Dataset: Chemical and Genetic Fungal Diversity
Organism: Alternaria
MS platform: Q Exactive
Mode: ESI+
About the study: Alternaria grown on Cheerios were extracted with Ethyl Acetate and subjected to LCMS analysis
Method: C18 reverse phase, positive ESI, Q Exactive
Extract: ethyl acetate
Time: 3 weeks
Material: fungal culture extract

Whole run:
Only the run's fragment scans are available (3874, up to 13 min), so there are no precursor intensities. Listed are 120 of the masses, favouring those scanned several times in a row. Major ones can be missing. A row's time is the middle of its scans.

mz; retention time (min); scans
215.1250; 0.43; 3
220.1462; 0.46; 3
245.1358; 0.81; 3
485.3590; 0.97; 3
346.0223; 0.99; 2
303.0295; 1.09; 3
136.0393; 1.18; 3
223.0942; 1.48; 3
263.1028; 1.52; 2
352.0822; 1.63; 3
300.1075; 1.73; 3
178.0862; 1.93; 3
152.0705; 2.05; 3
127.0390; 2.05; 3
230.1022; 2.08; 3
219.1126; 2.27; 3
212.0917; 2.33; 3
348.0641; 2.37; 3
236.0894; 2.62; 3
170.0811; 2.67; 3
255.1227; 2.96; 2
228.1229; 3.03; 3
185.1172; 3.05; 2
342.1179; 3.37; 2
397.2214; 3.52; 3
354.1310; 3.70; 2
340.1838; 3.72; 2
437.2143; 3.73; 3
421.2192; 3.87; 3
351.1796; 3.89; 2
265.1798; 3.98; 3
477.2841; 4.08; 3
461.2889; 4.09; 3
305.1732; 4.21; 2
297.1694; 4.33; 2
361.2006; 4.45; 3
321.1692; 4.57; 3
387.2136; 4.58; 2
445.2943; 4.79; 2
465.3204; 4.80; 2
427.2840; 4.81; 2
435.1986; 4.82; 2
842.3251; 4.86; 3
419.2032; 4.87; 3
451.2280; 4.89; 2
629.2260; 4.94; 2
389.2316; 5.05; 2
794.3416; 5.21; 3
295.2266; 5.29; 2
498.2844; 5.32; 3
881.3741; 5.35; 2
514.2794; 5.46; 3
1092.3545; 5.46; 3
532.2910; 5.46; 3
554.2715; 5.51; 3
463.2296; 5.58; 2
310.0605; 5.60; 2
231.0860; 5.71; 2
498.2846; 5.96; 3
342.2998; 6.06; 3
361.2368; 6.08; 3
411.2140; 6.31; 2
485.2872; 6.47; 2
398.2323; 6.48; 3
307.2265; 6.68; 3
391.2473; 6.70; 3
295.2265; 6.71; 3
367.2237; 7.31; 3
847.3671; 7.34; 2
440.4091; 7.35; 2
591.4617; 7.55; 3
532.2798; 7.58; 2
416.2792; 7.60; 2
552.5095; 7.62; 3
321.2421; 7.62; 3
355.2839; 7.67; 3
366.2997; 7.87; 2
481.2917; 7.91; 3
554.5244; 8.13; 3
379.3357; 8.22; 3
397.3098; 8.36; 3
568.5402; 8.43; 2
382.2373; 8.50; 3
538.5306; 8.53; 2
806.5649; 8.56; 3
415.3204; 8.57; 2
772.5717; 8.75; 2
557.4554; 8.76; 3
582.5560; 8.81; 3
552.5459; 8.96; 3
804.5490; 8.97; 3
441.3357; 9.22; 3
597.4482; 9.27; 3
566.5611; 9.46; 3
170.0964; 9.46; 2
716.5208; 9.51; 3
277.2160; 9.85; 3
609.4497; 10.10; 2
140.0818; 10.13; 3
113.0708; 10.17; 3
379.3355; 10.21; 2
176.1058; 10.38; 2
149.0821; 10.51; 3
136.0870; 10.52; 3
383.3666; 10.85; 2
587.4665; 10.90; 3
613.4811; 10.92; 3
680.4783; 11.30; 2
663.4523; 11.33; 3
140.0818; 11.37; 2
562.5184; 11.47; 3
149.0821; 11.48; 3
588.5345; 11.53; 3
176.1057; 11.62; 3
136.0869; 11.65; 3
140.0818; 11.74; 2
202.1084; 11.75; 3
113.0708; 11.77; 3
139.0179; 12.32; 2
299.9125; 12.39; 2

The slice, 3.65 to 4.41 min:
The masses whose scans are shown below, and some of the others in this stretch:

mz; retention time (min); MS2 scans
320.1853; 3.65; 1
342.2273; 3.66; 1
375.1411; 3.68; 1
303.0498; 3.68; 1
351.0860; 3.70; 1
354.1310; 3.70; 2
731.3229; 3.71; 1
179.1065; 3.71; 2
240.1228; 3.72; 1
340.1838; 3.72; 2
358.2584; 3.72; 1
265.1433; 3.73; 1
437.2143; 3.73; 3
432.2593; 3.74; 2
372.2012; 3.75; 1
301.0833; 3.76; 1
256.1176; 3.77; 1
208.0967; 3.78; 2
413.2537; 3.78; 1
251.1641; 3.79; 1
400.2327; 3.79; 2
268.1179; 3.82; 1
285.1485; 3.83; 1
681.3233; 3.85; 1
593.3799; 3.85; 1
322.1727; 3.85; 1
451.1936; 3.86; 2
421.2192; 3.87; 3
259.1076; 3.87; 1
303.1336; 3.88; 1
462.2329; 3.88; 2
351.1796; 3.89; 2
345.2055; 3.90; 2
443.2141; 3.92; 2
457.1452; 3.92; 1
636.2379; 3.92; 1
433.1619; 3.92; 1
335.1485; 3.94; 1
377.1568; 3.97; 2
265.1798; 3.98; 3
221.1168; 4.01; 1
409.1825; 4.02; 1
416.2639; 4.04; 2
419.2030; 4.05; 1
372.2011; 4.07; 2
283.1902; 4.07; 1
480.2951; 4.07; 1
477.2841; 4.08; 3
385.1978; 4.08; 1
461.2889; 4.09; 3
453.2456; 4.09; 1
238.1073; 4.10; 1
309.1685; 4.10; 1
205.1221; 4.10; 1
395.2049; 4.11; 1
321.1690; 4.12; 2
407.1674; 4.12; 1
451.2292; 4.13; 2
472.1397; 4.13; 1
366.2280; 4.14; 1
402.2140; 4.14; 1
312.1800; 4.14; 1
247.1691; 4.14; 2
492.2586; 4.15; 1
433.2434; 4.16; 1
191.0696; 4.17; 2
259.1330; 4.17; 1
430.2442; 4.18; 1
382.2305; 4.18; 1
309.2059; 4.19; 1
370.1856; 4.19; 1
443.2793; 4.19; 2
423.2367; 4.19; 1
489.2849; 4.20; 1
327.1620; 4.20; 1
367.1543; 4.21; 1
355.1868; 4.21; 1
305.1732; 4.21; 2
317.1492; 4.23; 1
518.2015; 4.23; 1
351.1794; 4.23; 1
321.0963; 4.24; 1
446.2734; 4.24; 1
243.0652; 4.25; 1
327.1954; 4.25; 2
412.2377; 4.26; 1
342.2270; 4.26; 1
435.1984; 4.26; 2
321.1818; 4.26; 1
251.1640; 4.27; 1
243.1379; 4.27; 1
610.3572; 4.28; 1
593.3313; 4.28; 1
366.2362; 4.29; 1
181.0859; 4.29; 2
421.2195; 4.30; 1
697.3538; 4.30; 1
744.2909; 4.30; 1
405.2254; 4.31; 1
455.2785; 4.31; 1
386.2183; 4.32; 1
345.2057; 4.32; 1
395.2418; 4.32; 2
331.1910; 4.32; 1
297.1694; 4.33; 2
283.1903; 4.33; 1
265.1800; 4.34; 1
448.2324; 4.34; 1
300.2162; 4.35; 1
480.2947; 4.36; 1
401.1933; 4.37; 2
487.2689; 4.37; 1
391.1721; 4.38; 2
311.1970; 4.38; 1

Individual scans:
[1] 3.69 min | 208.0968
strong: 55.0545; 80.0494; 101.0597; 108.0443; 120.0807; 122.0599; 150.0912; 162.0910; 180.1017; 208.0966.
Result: Ion formula C11H14NO3+; adduct and structure open. Estimated probability 0.99.
Peaks:
m/z 55.0545 C4H7+
m/z 80.0494 C5H6N+
m/z 101.0597 C5H9O2+
m/z 108.0443 C6H6NO+
m/z 120.0807 C8H10N+
m/z 122.0599 C7H8NO+
m/z 150.0912 C9H12NO+
m/z 162.0910 C10H12NO+
m/z 180.1017 C10H14NO2+
m/z 208.0966 C11H14NO3+ precursor
Possible structures (probability):
5-[2-formyl-5-(hydroxymethyl)pyrrol-1-yl]pentanoic acid, O=Cc1ccc(CO)n1CCCCC(=O)O as [M+H-H2O]+ (in silico) (6%)
CC(C)C1C(=O)OCc2ccc(C=O)n21 as [M+H]+ (6%)
CC(CC(=O)O)Cn1c(C=O)ccc1CO as [M+H-H2O]+ (in silico) (3%)
none of these (85%)

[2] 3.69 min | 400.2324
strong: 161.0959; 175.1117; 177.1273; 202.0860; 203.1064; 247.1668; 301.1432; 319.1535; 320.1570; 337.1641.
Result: Ion C20H34NO7+, likely [M+NH4]+ of C20H30O7; structure open. Estimated probability 0.95.
Peaks:
m/z 161.0959 C11H13O+
m/z 175.1117 C12H15O+
m/z 177.1273 C12H17O+
m/z 202.0860 C12H12NO2+
m/z 203.1064 C13H15O2+
m/z 301.1432 C18H21O4+
m/z 319.1535 C18H23O5+
m/z 337.1641 C18H25O6+

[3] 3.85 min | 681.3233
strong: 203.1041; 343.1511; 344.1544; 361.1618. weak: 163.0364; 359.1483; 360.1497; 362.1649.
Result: Tentative composition C36H50NaO11+. Another ion of the same compound would help confirm this. Estimated probability 0.84.
Peaks:
m/z 163.0364 C7H8NaO3+
m/z 203.1041 C11H16NaO2+
m/z 343.1511 C18H24NaO5+
m/z 359.1483 C20H23O6+
m/z 361.1618 C18H26NaO6+

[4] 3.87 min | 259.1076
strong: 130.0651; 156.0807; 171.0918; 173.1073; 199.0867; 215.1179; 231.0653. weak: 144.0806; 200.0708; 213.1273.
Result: Ion C14H15N2O3+, likely [M+H]+ of C14H14N2O3; structure open. Estimated probability 0.89.
Peaks:
m/z 130.0651 C9H8N+
m/z 144.0806 C10H10N+
m/z 156.0807 C11H10N+
m/z 171.0918 C11H11N2+
m/z 173.1073 C11H13N2+
m/z 199.0867 C12H11N2O+
m/z 200.0708 C12H10NO2+
m/z 215.1179 C13H15N2O+

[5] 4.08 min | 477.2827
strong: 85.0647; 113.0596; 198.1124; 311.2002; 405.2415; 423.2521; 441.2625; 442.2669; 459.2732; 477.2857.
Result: Ion formula C27H41O7+; adduct and structure open. Estimated probability 1.00.
Peaks:
m/z 85.0647 C5H9O+
m/z 113.0596 C6H9O2+
m/z 311.2002 C21H27O2+
m/z 405.2415 C27H33O3+
m/z 423.2521 C27H35O4+
m/z 441.2625 C27H37O5+
m/z 459.2732 C27H39O6+
m/z 477.2857 C27H41O7+ precursor

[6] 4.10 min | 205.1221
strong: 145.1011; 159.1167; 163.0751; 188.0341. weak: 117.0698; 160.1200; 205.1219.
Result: Ion formula C13H17O2+; adduct and structure open. Estimated probability 1.00.
Peaks:
m/z 117.0698 C9H9+
m/z 145.1011 C11H13+
m/z 159.1167 C12H15+
m/z 163.0751 C10H11O2+
m/z 205.1219 C13H17O2+ precursor

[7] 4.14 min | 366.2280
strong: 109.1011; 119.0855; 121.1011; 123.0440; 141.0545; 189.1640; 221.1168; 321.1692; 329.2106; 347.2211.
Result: Ion C20H32NO5+, likely [M+NH4]+ of C20H28O5; structure open. Estimated probability 0.76.
Peaks:
m/z 109.1011 C8H13+
m/z 119.0855 C9H11+
m/z 123.0440 C7H7O2+
m/z 141.0545 C7H9O3+
m/z 189.1640 C14H21+
m/z 221.1168 C13H17O3+
m/z 321.1692 C18H25O5+

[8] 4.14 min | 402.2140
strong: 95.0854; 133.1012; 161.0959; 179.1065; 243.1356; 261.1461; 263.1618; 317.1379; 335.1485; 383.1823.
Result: Small ions: 95.0854 C7H11+.

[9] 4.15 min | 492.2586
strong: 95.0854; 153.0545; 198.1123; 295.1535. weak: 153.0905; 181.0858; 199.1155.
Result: Tentative composition C26H38NO8+. Estimated probability 0.81.
Peaks:
m/z 95.0854 C7H11+
m/z 153.0545 C8H9O3+
m/z 153.0905 C9H13O2+
m/z 181.0858 C10H13O3+
m/z 198.1123 C10H16NO3+
m/z 295.1535 C16H23O5+

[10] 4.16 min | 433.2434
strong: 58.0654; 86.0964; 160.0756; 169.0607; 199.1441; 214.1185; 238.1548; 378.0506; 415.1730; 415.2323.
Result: Tentatively CC(C)CC1NC(=O)C(C)N(C)C(=O)CNC(=O)C(C(O)c2ccccc2)N(C)C1=O or a related isomer (C22H32N4O5, [M+H]+). Estimated probability 0.63. Likely class: Carboxylic acids and derivatives.
Peaks:
m/z 58.0654 C3H8N+
m/z 86.0964 C5H12N+
m/z 160.0756 C10H10NO+
m/z 169.0607 C7H9N2O3+
m/z 199.1441 C10H19N2O2+
m/z 214.1185 C9H16N3O3+
m/z 238.1548 C12H20N3O2+

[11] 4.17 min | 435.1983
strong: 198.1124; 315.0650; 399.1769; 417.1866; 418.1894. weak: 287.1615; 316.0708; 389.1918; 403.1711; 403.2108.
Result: Precursor loses 2 H2O to 399.1769.

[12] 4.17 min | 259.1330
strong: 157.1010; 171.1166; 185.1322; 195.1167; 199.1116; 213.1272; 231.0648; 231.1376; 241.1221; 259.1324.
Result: Ion formula C16H19O3+; adduct and structure open. Estimated probability 1.00.
Peaks:
m/z 157.1010 C12H13+
m/z 171.1166 C13H15+
m/z 185.1322 C14H17+
m/z 195.1167 C15H15+
m/z 199.1116 C14H15O+
m/z 213.1272 C15H17O+
m/z 231.1376 C15H19O2+
m/z 241.1221 C16H17O2+
m/z 259.1324 C16H19O3+ precursor

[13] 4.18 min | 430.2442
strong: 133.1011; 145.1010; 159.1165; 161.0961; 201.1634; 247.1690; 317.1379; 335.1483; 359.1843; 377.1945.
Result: Tentative composition C21H36NO8+. Another ion of the same compound would help confirm this. Estimated probability 0.76.
Peaks:
m/z 145.1010 C11H13+
m/z 159.1165 C12H15+
m/z 161.0961 C11H13O+
m/z 201.1634 C15H21+
m/z 247.1690 C16H23O2+
m/z 317.1379 C18H21O5+
m/z 335.1483 C18H23O6+
m/z 359.1843 C21H27O5+
m/z 377.1945 C21H29O6+

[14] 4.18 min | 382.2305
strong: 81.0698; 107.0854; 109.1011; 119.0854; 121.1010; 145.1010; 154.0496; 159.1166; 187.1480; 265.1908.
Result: Tentative composition C21H33O6+. The selected precursor is its M+1 isotope peak. Estimated probability 0.55.

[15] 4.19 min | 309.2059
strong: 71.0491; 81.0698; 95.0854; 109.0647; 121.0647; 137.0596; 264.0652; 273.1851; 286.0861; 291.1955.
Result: Ion C18H29O4+, likely [M+H]+ of C18H28O4; structure open. Estimated probability 0.76.
Peaks:
m/z 71.0491 C4H7O+
m/z 81.0698 C6H9+
m/z 95.0854 C7H11+
m/z 109.0647 C7H9O+
m/z 121.0647 C8H9O+
m/z 137.0596 C8H9O2+
m/z 273.1851 C18H25O2+
m/z 291.1955 C18H27O3+

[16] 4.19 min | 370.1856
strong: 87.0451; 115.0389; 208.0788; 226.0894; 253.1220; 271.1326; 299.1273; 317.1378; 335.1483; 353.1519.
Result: Ion C18H28NO7+, likely [M+NH4]+ of C18H24O7; structure open. Estimated probability 0.99.
Peaks:
m/z 115.0389 C5H7O3+
m/z 253.1220 C17H17O2+
m/z 271.1326 C17H19O3+
m/z 299.1273 C18H19O4+
m/z 317.1378 C18H21O5+
m/z 335.1483 C18H23O6+

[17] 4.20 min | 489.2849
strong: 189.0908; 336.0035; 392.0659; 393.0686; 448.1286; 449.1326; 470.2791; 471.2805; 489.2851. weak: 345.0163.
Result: Ion formula C28H41O7+; adduct and structure open. A better scan would help confirm this. Much of the strong signal is not assigned to this ion.

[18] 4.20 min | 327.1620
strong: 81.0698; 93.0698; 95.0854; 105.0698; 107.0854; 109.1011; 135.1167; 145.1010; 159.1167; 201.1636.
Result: Formula candidates: C17H27O4S+, score 0.68; C20H24ClN2+, score 0.32. Top candidate: [M+H]+ of C17H26O4S. Under C17H27O4S+: fragments: 201.1636 C15H21+, 159.1167 C12H15+, 145.1010 C11H13+, 135.1167 C10H15+, 109.1011 C8H13+, 107.0854 C8H11+, 105.0698 C8H9+, 95.0854 C7H11+, 93.0698 C7H9+, 81.0698 C6H9+.

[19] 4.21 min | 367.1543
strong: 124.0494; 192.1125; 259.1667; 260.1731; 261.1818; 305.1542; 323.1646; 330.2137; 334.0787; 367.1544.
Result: Precursor loses CO2 to 323.1646.

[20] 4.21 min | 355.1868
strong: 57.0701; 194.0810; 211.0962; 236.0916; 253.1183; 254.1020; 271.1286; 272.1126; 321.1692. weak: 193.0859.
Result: Tentative composition C17H27N2O6+. Estimated probability 0.56.
Peaks:
m/z 57.0701 C4H9+
m/z 193.0859 C11H13O3+
m/z 194.0810 C10H12NO3+
m/z 211.0962 C11H15O4+
m/z 236.0916 C12H14NO4+
m/z 253.1183 C12H17N2O4+
m/z 254.1020 C12H16NO5+
m/z 271.1286 C12H19N2O5+
m/z 272.1126 C12H18NO6+

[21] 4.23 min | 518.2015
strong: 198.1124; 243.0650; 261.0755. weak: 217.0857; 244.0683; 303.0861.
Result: Tentative composition C26H32NO10+. Another ion of the same compound would help confirm this. Estimated probability 0.60.
Peaks:
m/z 198.1124 C10H16NO3+
m/z 217.0857 C13H13O3+
m/z 243.0650 C14H11O4+
m/z 261.0755 C14H13O5+
m/z 303.0861 C16H15O6+

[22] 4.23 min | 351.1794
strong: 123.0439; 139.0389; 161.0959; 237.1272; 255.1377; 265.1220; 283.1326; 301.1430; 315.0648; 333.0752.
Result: Ion C19H27O6+, likely [M+H]+ of C19H26O6; structure open. Estimated probability 0.83.
Peaks:
m/z 123.0439 C7H7O2+
m/z 139.0389 C7H7O3+
m/z 161.0959 C11H13O+
m/z 237.1272 C17H17O+
m/z 255.1377 C17H19O2+
m/z 265.1220 C18H17O2+
m/z 283.1326 C18H19O3+
m/z 301.1430 C18H21O4+
Possible structures for C19H26O6 [M+H]+ (probability):
COC(=O)C(C)=CCCC(C)=CCC1(CC(=O)O)CC(=O)CCC1=O (7%)
C=C(CCC(=O)O)C1CCC2(C)OC3=C(CC12)C(=O)C(OC)CC3O (in silico) (3%)
none of these (90%)

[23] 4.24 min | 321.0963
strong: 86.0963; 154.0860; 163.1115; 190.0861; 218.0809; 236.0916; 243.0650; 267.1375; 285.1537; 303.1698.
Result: Small ions: 163.1115 C11H15O+, 154.0860 C8H12NO2+, 86.0963 C5H12N+.

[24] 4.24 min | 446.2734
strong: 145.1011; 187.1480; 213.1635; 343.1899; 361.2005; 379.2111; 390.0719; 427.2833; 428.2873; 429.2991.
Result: Ion C22H40NO8+, likely [M+NH4]+ of C22H36O8; structure open. Estimated probability 0.76.
Peaks:
m/z 145.1011 C11H13+
m/z 187.1480 C14H19+
m/z 213.1635 C16H21+
m/z 343.1899 C21H27O4+
m/z 361.2005 C21H29O5+
m/z 379.2111 C21H31O6+

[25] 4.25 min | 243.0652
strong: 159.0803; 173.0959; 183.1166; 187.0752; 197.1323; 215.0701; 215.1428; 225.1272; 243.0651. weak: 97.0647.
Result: Tentative composition C14H11O4+.

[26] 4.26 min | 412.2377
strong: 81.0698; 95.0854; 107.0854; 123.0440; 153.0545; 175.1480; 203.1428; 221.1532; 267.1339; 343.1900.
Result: Small ions: 153.0545 C8H9O3+, 123.0440 C7H7O2+, 107.0854 C8H11+, 95.0854 C7H11+, 81.0698 C6H9+.

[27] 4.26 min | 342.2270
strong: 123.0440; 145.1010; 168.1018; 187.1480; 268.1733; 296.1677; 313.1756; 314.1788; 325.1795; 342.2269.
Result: Ion C18H32NO5+, likely [M+H]+ of C18H31NO5; structure open. A better scan would help confirm this. Estimated probability 0.82.
Peaks:
m/z 123.0440 C7H7O2+
m/z 145.1010 C11H13+
m/z 168.1018 C9H14NO2+
m/z 187.1480 C14H19+
m/z 342.2269 C18H32NO5+ precursor

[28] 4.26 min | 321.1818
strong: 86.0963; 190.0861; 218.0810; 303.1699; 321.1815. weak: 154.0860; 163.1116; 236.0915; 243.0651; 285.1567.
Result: Likely metal adduct ion. Estimated probability 0.55.

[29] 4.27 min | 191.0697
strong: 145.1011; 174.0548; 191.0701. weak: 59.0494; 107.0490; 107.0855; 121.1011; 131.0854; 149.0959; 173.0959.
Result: Tentative composition C11H11O3+. A better scan would help confirm this.

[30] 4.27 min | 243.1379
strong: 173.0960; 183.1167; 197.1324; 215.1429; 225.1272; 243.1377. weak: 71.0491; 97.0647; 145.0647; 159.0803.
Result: Ion formula C16H19O2+; adduct and structure open. Estimated probability 1.00.
Peaks:
m/z 71.0491 C4H7O+
m/z 97.0647 C6H9O+
m/z 145.0647 C10H9O+
m/z 159.0803 C11H11O+
m/z 173.0960 C12H13O+
m/z 183.1167 C14H15+
m/z 197.1324 C15H17+
m/z 215.1429 C15H19O+
m/z 225.1272 C16H17O+
m/z 243.1377 C16H19O2+ precursor

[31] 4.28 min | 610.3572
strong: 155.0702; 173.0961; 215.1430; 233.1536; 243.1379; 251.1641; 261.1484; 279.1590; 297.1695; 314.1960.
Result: Tentative composition C32H52NO10+. Another ion of the same compound would help confirm this. Estimated probability 0.78.
Peaks:
m/z 155.0702 C8H11O3+
m/z 173.0961 C12H13O+
m/z 215.1430 C15H19O+
m/z 233.1536 C15H21O2+
m/z 243.1379 C16H19O2+
m/z 251.1641 C15H23O3+
m/z 261.1484 C16H21O3+
m/z 279.1590 C16H23O4+
m/z 297.1695 C16H25O5+
m/z 314.1960 C16H28NO5+

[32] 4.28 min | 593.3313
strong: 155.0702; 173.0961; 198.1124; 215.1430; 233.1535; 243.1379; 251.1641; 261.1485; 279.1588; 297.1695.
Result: Tentative composition C32H49O10+. Estimated probability 0.83.
Peaks:
m/z 155.0702 C8H11O3+
m/z 173.0961 C12H13O+
m/z 215.1430 C15H19O+
m/z 233.1535 C15H21O2+
m/z 243.1379 C16H19O2+
m/z 251.1641 C15H23O3+
m/z 261.1485 C16H21O3+
m/z 279.1588 C16H23O4+
m/z 297.1695 C16H25O5+

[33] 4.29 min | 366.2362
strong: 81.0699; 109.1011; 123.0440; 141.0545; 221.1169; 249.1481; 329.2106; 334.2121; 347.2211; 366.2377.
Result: Ion C21H33O5+, likely [M+H]+ of C21H32O5; structure open. The selected precursor is its M+1 isotope peak. Estimated probability 0.74.

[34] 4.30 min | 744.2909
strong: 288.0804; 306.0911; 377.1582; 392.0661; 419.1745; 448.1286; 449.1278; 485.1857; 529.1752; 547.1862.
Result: Formula candidates: C43H42N3O9+, score 0.15.

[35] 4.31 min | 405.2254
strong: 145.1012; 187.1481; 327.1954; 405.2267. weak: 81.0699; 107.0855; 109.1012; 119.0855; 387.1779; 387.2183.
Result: Small ions: 145.1012 C11H13+, 119.0855 C9H11+, 109.1012 C8H13+, 107.0855 C8H11+, 81.0699 C6H9+.

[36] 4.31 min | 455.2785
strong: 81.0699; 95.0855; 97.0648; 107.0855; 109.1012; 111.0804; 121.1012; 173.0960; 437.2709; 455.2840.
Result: Small ions: 111.0804 C7H11O+, 109.1012 C8H13+, 107.0855 C8H11+, 97.0648 C6H9O+, 95.0855 C7H11+, 81.0699 C6H9+.

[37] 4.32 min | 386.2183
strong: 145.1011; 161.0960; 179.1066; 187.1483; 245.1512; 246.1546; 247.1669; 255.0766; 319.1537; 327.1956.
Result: Tentative composition C19H32NO7+. A better scan would help confirm this. Estimated probability 0.64.
Peaks:
m/z 145.1011 C11H13+
m/z 161.0960 C11H13O+
m/z 179.1066 C11H15O2+
m/z 187.1483 C14H19+
m/z 319.1537 C18H23O5+

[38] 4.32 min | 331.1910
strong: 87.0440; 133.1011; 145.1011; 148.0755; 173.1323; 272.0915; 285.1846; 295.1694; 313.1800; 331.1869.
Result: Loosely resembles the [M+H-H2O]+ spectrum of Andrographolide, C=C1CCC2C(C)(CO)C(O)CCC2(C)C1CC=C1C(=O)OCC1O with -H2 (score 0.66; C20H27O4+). Formula candidates: C20H27O4+, score 0.79. Under C20H27O4+: peaks explained: 313.1800 C20H25O3+, 295.1694 C20H23O2+, 285.1846 C19H25O2+, 173.1323 C13H17+, 145.1011 C11H13+, 87.0440 C4H7O2+. Precursor loses H2O to 313.1800, 2 H2O to 295.1694, CH2O2 to 285.1846.

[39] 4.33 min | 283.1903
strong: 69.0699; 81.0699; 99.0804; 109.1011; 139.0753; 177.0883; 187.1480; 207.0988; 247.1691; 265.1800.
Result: Ion C16H27O4+, likely [M+H]+ of C16H26O4; structure open. Estimated probability 0.79.
Peaks:
m/z 69.0699 C5H9+
m/z 81.0699 C6H9+
m/z 99.0804 C6H11O+
m/z 109.1011 C8H13+
m/z 139.0753 C8H11O2+
m/z 187.1480 C14H19+
m/z 247.1691 C16H23O2+
m/z 265.1800 C16H25O3+

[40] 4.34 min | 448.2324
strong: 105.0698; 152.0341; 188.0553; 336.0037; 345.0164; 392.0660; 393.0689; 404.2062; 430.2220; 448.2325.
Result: Tentative composition C24H34NO7+.

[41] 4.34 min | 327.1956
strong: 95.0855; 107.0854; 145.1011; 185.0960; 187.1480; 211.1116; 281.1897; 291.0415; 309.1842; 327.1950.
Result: Ion formula C21H27O3+; adduct and structure open. Estimated probability 1.00.
Peaks:
m/z 95.0855 C7H11+
m/z 107.0854 C8H11+
m/z 145.1011 C11H13+
m/z 185.0960 C13H13O+
m/z 187.1480 C14H19+
m/z 211.1116 C15H15O+
m/z 281.1897 C20H25O+
m/z 309.1842 C21H25O2+
m/z 327.1950 C21H27O3+ precursor

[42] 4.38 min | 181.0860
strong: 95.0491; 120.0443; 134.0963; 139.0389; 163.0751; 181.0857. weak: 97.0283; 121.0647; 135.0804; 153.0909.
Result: Ion C10H13O3+, likely [M+H]+ of C10H12O3; structure open. Estimated probability 0.77.
Peaks:
m/z 95.0491 C6H7O+
m/z 97.0283 C5H5O2+
m/z 121.0647 C8H9O+
m/z 135.0804 C9H11O+
m/z 139.0389 C7H7O3+
m/z 153.0909 C9H13O2+
m/z 163.0751 C10H11O2+
m/z 181.0857 C10H13O3+ precursor

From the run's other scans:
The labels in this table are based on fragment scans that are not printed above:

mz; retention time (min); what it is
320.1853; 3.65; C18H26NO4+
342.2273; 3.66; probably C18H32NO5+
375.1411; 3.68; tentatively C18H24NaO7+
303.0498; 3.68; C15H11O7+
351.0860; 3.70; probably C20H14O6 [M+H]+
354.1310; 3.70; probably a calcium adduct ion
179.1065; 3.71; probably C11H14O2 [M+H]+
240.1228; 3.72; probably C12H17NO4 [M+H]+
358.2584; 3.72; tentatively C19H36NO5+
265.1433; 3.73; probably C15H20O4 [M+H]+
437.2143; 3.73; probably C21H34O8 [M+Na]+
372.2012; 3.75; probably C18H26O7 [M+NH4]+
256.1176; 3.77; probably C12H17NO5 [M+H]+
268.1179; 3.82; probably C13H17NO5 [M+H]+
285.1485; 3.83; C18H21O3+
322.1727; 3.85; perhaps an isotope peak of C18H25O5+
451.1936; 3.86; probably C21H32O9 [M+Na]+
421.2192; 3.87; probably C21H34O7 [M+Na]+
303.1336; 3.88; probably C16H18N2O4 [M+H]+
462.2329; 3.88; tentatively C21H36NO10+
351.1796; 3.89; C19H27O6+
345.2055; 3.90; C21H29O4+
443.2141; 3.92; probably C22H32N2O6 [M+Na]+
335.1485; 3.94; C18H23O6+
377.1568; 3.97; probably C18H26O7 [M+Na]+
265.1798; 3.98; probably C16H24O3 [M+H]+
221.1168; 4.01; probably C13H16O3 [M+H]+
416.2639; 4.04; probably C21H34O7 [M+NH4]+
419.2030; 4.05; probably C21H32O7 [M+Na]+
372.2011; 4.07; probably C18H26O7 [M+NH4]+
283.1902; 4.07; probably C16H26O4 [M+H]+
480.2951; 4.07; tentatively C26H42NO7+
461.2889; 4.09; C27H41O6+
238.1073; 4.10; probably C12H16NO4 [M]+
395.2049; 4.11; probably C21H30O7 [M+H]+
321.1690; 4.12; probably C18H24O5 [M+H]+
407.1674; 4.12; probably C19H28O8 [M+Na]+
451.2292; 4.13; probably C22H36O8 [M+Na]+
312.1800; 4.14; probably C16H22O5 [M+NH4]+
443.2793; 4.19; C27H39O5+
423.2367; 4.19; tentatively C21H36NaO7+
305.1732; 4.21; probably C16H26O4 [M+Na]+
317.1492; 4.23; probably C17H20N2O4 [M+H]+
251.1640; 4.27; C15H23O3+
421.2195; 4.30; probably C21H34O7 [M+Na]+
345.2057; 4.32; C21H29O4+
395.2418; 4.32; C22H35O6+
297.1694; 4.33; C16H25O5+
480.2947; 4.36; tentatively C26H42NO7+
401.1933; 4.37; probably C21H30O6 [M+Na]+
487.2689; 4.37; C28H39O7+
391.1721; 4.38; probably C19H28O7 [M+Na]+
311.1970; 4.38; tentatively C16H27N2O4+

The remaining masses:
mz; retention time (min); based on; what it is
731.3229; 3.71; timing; probably [2M+Na]+ of the molecule that gives 372.2012 (C18H26O7)
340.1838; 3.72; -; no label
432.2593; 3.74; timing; probably [M+NH4]+ of the molecule that gives 437.2143 (C21H34O8)
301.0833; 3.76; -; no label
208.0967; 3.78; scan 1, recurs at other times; C11H14NO3+ (perhaps background, or a peak's tail)
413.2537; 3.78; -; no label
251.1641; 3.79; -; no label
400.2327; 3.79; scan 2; probably C20H30O7 [M+NH4]+
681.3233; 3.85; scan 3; tentatively C36H50NaO11+
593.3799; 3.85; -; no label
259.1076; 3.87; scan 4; probably C14H14N2O3 [M+H]+
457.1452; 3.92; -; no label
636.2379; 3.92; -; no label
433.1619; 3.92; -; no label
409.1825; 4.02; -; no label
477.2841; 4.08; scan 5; C27H41O7+
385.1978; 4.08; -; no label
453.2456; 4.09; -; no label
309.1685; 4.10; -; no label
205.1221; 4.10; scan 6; C13H17O2+
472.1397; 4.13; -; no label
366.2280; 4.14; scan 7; probably C20H28O5 [M+NH4]+
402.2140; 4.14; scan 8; no label
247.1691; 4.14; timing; probably [M+H-2H2O]+ of the molecule that gives 283.1902 (C16H26O4)
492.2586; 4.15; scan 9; tentatively C26H38NO8+
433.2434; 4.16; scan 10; tentatively CC(C)CC1NC(=O)C(C)N(C)C(=O)CNC(=O)C(C(O)c2ccccc2)N(C)C1=O or an isomer, C22H32N4O5 [M+H]+
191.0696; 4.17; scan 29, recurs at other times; tentatively C11H11O3+ (perhaps background, or a peak's tail)
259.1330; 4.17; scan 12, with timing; probably [M+H-2H2O]+ of the molecule that gives 312.1800 (C16H22O5)
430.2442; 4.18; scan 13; tentatively C21H36NO8+
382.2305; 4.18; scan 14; perhaps an isotope peak of C21H33O6+
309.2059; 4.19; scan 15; probably C18H28O4 [M+H]+
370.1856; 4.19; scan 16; probably C18H24O7 [M+NH4]+
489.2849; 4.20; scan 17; probably C28H41O7+ (the spectrum may be mixed)
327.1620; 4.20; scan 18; no label
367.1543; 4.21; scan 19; no label
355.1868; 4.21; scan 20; tentatively C17H27N2O6+
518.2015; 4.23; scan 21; tentatively C26H32NO10+
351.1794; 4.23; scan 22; probably C19H26O6 [M+H]+
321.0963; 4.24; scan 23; no label
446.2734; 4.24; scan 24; probably C22H36O8 [M+NH4]+
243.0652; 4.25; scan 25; tentatively C14H11O4+
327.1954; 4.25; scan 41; C21H27O3+
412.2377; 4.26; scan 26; no label
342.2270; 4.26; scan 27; probably C18H31NO5 [M+H]+
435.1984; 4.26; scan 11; no label
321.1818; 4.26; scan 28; probably a metal adduct ion
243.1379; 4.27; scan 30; C16H19O2+
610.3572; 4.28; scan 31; tentatively C32H52NO10+
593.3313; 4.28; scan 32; tentatively C32H49O10+
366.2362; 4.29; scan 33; perhaps an isotope peak of C21H33O5+
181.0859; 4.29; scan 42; probably C10H12O3 [M+H]+
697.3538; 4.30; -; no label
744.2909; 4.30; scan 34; no label
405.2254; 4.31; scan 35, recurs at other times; no label (perhaps background, or a peak's tail)
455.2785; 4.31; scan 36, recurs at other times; no label (perhaps background, or a peak's tail)
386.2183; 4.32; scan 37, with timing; probably [M+NH4]+ of the molecule that gives 391.1721 (C19H28O7)
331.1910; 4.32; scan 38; no label
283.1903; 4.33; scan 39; probably C16H26O4 [M+H]+
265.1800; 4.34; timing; probably [M+H-H2O]+ of the molecule that gives 283.1903 (C16H26O4)
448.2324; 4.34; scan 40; tentatively C24H34NO7+
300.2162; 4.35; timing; probably [M+NH4]+ of the molecule that gives 283.1903 (C16H26O4)

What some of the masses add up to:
- At 3.73 min, 2 masses probably come from one molecule, C21H34O8: 437.2143 [M+Na]+ and 432.2593 [M+NH4]+.
- At 3.75 min, 2 masses probably come from one molecule, C18H26O7: 372.2012 [M+NH4]+ and 731.3229 [2M+Na]+.
- At 4.07 min, 2 masses probably come from one molecule, C16H26O4: 283.1902 [M+H]+ and 247.1691 [M+H-2H2O]+.
- At 4.14 min, 2 masses probably come from one molecule, C16H22O5: 312.1800 [M+NH4]+ and 259.1330 [M+H-2H2O]+.
- At 4.33 min, 3 masses probably come from one molecule, C16H26O4: 283.1903 [M+H]+, 300.2162 [M+NH4]+ and 265.1800 [M+H-H2O]+.
- At 4.38 min, 2 masses probably come from one molecule, C19H28O7: 391.1721 [M+Na]+ and 386.2183 [M+NH4]+.